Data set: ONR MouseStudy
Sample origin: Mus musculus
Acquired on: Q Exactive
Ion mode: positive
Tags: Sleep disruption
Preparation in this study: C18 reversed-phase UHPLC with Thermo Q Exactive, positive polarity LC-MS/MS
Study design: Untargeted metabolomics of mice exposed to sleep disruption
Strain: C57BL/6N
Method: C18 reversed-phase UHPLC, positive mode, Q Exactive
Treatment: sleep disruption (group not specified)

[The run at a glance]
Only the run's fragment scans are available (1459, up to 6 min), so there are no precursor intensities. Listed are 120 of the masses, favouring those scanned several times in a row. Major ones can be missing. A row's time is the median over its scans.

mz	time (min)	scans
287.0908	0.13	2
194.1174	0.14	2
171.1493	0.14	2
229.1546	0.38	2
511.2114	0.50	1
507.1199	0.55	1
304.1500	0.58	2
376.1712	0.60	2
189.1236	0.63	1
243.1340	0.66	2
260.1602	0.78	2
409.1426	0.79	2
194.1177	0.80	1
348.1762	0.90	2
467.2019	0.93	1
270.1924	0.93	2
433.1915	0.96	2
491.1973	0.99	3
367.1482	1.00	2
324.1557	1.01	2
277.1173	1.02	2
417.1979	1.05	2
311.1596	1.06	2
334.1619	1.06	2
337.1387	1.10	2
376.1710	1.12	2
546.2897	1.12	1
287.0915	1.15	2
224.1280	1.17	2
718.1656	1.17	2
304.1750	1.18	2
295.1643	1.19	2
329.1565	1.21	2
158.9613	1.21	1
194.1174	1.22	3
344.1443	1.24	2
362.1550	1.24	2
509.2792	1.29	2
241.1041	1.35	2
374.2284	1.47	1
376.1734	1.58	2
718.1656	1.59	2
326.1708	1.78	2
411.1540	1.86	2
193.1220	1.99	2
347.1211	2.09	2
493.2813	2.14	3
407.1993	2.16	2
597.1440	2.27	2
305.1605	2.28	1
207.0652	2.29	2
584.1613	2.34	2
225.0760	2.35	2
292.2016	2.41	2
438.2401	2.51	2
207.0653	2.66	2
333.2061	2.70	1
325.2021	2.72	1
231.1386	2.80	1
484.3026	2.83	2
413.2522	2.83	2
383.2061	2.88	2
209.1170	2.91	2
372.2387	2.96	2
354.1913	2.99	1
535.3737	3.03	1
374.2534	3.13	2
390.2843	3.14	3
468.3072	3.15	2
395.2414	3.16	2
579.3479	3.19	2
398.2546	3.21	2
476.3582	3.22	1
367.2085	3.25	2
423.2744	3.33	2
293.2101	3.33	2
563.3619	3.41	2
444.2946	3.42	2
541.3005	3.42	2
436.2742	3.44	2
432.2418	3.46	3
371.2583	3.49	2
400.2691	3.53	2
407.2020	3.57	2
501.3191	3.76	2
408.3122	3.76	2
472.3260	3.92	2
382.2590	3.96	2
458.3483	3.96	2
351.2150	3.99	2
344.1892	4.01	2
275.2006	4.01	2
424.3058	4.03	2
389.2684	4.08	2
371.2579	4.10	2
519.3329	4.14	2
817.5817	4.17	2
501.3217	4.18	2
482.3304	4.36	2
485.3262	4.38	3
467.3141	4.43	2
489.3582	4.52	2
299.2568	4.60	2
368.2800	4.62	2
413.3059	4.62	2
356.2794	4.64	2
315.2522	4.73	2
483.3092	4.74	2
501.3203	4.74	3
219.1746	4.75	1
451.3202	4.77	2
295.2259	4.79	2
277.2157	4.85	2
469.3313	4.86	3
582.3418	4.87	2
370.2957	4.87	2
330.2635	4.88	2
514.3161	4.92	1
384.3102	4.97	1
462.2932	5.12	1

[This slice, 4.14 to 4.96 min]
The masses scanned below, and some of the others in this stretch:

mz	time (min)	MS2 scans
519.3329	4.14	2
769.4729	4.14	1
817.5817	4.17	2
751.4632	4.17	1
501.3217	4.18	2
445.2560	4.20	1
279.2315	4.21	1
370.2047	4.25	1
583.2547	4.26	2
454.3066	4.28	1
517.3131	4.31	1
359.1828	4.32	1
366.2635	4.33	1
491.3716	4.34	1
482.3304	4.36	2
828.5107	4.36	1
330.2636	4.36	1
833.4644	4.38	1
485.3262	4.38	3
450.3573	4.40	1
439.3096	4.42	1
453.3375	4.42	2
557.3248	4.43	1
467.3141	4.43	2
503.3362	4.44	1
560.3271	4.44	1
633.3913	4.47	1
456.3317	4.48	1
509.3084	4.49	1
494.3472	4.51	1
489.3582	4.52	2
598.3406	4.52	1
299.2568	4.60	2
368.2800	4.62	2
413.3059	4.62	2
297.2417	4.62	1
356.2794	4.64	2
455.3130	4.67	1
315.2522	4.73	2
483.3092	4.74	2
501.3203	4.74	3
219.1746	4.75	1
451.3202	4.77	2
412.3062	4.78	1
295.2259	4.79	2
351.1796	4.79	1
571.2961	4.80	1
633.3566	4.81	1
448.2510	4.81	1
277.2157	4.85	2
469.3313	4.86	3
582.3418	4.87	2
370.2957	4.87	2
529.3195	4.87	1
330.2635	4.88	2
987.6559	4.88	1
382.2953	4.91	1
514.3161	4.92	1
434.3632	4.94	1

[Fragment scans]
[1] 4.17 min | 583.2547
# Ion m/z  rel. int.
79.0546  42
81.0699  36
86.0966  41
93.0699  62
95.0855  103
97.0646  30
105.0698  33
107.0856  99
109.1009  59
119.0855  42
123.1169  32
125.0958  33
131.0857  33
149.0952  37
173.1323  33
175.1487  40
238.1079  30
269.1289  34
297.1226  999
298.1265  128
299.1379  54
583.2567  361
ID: Tentatively C=CC1=C(C)C(=O)NC1=Cc1[nH]c(C=c2[nH]c(=CC3=NC(=O)C(C)=C3C=C)c(CCC(=O)O)c2C)c(C)c1CCC(=O)O or a related isomer (C33H34N4O6, [M+H]+).
Candidates for C33H34N4O6 [M+H]+, with the chance of each: 0.18 C=CC1=C(C)C(=O)NC1=Cc1[nH]c(C=c2[nH]c(=CC3=NC(=O)C(C)=C3C=C)c(CCC(=O)O)c2C)c(C)c1CCC(=O)O; 0.08 C=Cc1c(C=c2[nH]c(=CC3=NC(=O)C(CCC(=O)O)=C3C)c(C)c2C=C)[nH]c(C=C2NC(=O)C(CCC(=O)O)=C2C)c1C; 0.08 C=CC1=C(C)C(=O)NC1=Cc1[nH]c(C=c2[nH]c(=CC3=NC(=O)C(C)=C3C=C)c(C)c2CCC(=O)O)c(CCC(=O)O)c1C; 0.05 C=Cc1c(C=C2NC(=O)C(CCC(=O)O)=C2C)[nH]c(C=c2[nH]c(=CC3=NC(=O)C(CCC(=O)O)=C3C)c(C)c2C=C)c1C; 0.61 other

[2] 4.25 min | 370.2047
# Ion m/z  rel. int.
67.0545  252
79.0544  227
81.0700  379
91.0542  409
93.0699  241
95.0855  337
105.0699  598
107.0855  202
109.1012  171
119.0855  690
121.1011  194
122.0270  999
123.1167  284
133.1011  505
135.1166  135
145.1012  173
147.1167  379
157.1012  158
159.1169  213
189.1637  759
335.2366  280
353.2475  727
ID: Likely formula C19H31NO4S ([M+H]+, ion C19H32NO4S+).

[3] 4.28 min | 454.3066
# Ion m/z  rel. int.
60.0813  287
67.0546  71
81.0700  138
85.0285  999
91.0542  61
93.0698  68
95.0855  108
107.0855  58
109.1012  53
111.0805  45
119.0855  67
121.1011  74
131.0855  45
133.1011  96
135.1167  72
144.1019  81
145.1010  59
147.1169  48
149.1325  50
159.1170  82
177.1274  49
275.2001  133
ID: Fragments with one fitting formula: 133.1011 C10H13+, 95.0855 C7H11+, 85.0285 C4H5O2+, 81.0700 C6H9+, 60.0813 C3H10N+. Candidate ion formulas, none certain: C27H40N3O3+ 0.24; C25H45NO4P+ 0.11. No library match.

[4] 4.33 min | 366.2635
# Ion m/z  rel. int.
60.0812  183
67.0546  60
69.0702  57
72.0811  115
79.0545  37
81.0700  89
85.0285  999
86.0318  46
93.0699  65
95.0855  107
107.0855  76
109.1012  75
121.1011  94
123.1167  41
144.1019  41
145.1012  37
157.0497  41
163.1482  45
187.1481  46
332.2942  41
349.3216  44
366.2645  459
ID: Lipid: CAR 14:3 (C21H35NO4, [M+H]+). The chain is known only by its carbons and double bonds.

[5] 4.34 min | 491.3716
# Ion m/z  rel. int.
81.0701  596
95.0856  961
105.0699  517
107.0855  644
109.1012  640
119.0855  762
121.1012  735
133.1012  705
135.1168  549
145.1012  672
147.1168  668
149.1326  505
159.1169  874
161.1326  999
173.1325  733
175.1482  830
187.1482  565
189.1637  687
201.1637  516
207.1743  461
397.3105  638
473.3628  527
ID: Level 3: related to the [M+H]+ ion of Panaxatriol, CC1(C)CCCC(C)(C2CCC3(C)C2C(O)CC2C4(C)CCC(O)C(C)(C)C4C(O)CC23C)O1, with +O -H2 (+13.9793 Da). So [M+H]+ of C30H50O5. The link is tentative.

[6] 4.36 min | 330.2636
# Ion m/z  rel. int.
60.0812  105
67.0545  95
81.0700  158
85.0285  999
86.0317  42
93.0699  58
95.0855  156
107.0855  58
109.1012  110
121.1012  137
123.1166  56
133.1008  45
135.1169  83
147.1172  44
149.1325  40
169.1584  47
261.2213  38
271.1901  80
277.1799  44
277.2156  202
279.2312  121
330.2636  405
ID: Fragments are those of a acylcarnitine. Mass fits CAR 11:0, C18H35NO4, as [M+H]+. The spectrum gives chain length, not branching or attachment site.

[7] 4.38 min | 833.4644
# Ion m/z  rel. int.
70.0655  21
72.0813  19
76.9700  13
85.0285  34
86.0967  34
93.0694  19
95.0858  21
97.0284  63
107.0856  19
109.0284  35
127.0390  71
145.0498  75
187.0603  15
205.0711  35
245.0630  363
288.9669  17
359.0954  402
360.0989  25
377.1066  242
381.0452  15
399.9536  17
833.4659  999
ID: Likely formula C43H70O14 ([M+Na]+, ion C43H70NaO14+). Likely class: Prenol lipids.

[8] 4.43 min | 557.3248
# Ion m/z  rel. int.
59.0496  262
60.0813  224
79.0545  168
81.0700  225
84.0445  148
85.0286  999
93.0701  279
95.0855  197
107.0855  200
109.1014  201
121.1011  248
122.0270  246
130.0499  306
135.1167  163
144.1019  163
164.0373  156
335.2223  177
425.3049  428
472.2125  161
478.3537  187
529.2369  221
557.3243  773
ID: Fragments with one fitting formula: 130.0499 C5H8NO3+, 93.0701 C7H9+, 85.0286 C4H5O2+, 81.0700 C6H9+, 59.0496 C3H7O+. Formula: undetermined. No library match.

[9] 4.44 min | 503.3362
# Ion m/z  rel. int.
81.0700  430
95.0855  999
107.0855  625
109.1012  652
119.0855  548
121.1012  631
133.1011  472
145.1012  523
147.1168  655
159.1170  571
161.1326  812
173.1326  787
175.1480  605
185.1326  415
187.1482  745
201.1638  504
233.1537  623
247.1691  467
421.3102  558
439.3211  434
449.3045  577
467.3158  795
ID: Tentative: ilexgeninA (C30H46O6, [M+H]+), CC1CCC2(C(=O)O)CCC3(C)C(=CCC4C5(C)CCC(O)C(C)(C(=O)O)C5CCC43C)C2C1(C)O, or a close isomer.

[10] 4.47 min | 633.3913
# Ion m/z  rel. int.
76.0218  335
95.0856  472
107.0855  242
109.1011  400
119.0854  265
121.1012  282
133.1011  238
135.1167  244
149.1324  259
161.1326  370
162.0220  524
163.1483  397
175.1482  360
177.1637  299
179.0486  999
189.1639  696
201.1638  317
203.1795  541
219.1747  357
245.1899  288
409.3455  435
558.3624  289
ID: Neutral losses: C2H5NO2 to 558.3624. Likely formula C35H56N2O6S ([M+H]+, ion C35H57N2O6S+).

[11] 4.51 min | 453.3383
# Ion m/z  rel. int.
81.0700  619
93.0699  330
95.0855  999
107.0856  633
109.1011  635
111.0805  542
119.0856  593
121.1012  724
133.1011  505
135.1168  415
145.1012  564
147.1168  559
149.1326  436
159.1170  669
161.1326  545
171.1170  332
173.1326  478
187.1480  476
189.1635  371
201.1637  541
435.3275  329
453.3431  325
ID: Neutral losses: H2O to 435.3275. The ion is C30H45O3+. A better scan would help confirm this.

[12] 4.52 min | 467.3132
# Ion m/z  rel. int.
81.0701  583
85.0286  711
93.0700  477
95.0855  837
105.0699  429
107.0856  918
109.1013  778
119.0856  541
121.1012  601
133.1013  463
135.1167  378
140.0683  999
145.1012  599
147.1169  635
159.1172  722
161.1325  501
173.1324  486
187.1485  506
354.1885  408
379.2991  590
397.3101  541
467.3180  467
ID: Comes out with scan 9, and the two masses fit one molecule, C30H46O6, as [M+H]+ there and [M+H-2H2O]+ here. The ion is then C30H43O4+.

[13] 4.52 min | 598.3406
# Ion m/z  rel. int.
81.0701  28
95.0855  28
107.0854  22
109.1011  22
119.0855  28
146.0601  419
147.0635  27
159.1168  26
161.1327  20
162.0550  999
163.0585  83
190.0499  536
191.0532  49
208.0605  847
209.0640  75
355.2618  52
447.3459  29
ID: Candidate ion formulas, none certain: C31H52NO8S+ 0.30. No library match.

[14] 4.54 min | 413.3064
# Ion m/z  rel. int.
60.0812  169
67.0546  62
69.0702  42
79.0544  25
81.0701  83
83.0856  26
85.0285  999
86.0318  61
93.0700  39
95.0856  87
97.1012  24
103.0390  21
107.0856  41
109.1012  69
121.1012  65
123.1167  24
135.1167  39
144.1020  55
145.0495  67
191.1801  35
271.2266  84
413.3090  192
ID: Tentative composition C27H41O3+. A better scan would help confirm this.

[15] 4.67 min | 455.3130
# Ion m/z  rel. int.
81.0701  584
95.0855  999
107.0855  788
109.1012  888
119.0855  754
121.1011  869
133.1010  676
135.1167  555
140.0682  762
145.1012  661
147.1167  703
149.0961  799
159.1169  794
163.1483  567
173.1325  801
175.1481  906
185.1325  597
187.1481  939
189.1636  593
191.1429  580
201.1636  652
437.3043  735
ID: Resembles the [M+H]+ spectrum of a known compound (CC1(C(=O)O)CCC2(C)CCC3(C)C(=C2C1)CC(=O)C1C2(C)CCC(=O)C(C)(C)C2CCC13C, m/z 469.3312); the precursor differs by -CH2. Likely C29H42O4, observed as [M+H]+. Treat the relationship as a lead only.

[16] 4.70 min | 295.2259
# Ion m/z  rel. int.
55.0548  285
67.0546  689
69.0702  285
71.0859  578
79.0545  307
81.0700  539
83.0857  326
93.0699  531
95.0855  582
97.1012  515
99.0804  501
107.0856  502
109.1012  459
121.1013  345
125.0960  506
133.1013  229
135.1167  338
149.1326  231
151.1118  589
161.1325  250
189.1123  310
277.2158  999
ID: Neutral losses: H2O to 277.2158. Likely formula C18H30O3 ([M+H]+, ion C18H31O3+). Likely class: Fatty Acyls.

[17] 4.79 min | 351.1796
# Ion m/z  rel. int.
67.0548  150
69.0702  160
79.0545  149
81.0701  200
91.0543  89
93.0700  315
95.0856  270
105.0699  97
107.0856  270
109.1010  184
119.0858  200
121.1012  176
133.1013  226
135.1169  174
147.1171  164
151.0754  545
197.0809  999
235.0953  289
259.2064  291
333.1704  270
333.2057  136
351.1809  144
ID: Neutral losses: H2O to 333.1704. Tentative composition C19H27O6+.

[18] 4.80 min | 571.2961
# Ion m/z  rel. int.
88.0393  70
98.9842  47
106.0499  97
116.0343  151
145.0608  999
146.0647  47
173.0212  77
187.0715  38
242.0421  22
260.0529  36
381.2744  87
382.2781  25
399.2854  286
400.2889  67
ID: Tentative composition C24H48N2O11P+.

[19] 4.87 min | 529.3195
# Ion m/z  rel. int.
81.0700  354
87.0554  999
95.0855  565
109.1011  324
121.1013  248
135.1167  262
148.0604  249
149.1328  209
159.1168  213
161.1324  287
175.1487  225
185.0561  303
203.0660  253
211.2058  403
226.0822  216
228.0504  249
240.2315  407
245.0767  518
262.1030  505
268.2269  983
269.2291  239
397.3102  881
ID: Fragments with one fitting formula: 161.1324 C12H17+, 109.1011 C8H13+, 95.0855 C7H11+, 87.0554 C3H7N2O+, 81.0700 C6H9+. Formula: undetermined. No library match.

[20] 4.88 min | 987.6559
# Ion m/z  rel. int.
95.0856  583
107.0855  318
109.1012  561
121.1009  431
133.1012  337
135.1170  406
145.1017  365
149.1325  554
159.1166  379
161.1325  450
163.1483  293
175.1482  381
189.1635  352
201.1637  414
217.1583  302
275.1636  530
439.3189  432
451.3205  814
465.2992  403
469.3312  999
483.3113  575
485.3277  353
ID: Fragments with one fitting formula: 161.1325 C12H17+, 149.1325 C11H17+, 135.1170 C10H15+, 109.1012 C8H13+, 95.0856 C7H11+. Formula: undetermined. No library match.

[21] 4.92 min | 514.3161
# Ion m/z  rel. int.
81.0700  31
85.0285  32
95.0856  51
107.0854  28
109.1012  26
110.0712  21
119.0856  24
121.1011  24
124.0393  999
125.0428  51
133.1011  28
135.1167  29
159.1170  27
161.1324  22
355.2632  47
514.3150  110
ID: Tentatively CC(CCC(=O)O)C1CCC2C3C(O)CC4CC(OC(=O)c5ccncc5)CCC4(C)C3CC(O)C12C or a related isomer (C30H43NO6, [M+H]+). Likely class: Steroids and steroid derivatives.
Candidates for C30H43NO6 [M+H]+, with the chance of each: 0.40 CC(CCC(=O)O)C1CCC2C3C(O)CC4CC(OC(=O)c5ccncc5)CCC4(C)C3CC(O)C12C; 0.06 CC(CCC(=O)O)C1CCC2C3C(O)CC4CC(OC(=O)c5cccnc5)CCC4(C)C3CC(O)C12C (in silico); 0.54 other

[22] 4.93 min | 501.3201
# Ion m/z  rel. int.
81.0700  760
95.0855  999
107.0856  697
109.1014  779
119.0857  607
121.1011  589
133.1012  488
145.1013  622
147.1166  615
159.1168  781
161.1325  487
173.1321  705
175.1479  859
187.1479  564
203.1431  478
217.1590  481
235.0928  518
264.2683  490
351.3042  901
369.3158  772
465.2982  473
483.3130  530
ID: Neutral losses: 2 H2O to 465.2982. Likely formula C30H44O6 ([M+H]+, ion C30H45O6+).

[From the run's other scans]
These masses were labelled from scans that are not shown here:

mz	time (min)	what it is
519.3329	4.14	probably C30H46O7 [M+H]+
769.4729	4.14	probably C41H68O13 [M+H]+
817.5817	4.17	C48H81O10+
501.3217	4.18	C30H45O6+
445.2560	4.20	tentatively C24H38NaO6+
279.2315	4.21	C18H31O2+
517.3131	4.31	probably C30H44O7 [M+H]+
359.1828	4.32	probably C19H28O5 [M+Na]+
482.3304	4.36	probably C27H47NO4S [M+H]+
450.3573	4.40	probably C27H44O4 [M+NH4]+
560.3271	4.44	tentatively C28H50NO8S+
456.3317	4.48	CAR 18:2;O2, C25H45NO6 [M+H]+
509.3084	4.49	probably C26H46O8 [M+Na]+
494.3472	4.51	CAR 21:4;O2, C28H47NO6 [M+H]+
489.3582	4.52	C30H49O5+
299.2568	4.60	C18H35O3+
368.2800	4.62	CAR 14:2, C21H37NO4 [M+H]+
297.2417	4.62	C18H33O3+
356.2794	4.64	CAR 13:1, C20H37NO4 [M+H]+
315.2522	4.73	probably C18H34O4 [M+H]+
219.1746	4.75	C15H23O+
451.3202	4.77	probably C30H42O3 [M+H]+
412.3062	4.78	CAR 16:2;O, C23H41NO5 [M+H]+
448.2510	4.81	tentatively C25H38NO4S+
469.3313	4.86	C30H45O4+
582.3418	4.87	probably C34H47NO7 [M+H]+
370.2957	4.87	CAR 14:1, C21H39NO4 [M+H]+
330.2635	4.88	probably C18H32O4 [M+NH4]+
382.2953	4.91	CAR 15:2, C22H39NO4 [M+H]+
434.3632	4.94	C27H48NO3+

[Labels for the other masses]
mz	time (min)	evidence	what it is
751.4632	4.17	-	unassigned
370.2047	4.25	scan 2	probably C19H31NO4S [M+H]+
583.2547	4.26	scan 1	tentatively C=CC1=C(C)C(=O)NC1=Cc1[nH]c(C=c2[nH]c(=CC3=NC(=O)C(C)=C3C=C)c(CCC(=O)O)c2C)c(C)c1CCC(=O)O or an isomer, C33H34N4O6 [M+H]+
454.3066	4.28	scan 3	unassigned
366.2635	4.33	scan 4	CAR 14:3, C21H35NO4 [M+H]+
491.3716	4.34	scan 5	probably C30H50O5 [M+H]+
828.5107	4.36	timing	probably [M+NH4]+ of the molecule that gives 833.4644 (C43H70O14)
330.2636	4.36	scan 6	CAR 11:0, C18H35NO4 [M+H]+
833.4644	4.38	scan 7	probably C43H70O14 [M+Na]+
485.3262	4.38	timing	probably [M+H-H2O]+ of the molecule that gives 503.3362 (tentatively ilexgeninA or an isomer)
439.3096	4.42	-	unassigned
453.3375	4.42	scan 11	probably C30H45O3+
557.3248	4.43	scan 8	unassigned
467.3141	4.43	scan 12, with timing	probably [M+H-2H2O]+ of the molecule that gives 503.3362 (tentatively ilexgeninA or an isomer)
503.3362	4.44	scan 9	tentatively ilexgeninA or an isomer, C30H46O6 [M+H]+
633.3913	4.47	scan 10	probably C35H56N2O6S [M+H]+
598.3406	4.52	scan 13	unassigned
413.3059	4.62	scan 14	tentatively C27H41O3+
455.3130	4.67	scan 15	probably C29H42O4 [M+H]+
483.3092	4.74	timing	probably [M+H-H2O]+ of the molecule that gives 501.3203 (C30H44O6)
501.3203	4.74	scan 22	probably C30H44O6 [M+H]+
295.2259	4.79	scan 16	probably C18H30O3 [M+H]+
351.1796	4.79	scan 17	tentatively C19H27O6+
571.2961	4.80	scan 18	tentatively C24H48N2O11P+
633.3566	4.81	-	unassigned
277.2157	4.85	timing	probably [M+H-H2O]+ of the molecule that gives 295.2259 (C18H30O3)
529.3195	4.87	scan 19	unassigned
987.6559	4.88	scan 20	unassigned
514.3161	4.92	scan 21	tentatively CC(CCC(=O)O)C1CCC2C3C(O)CC4CC(OC(=O)c5ccncc5)CCC4(C)C3CC(O)C12C or an isomer, C30H43NO6 [M+H]+

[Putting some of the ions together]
- At 4.38 min, 2 masses probably come from one molecule, C43H70O14: 833.4644 [M+Na]+ and 828.5107 [M+NH4]+.
- At 4.44 min, 3 masses probably come from one molecule, tentatively ilexgeninA or an isomer (C30H46O6): 503.3362 [M+H]+, 485.3262 [M+H-H2O]+ and 467.3141 [M+H-2H2O]+.
- At 4.74 min, 2 masses probably come from one molecule, C30H44O6: 501.3203 [M+H]+ and 483.3092 [M+H-H2O]+.
- At 4.79 min, 2 masses probably come from one molecule, C18H30O3: 295.2259 [M+H]+ and 277.2157 [M+H-H2O]+.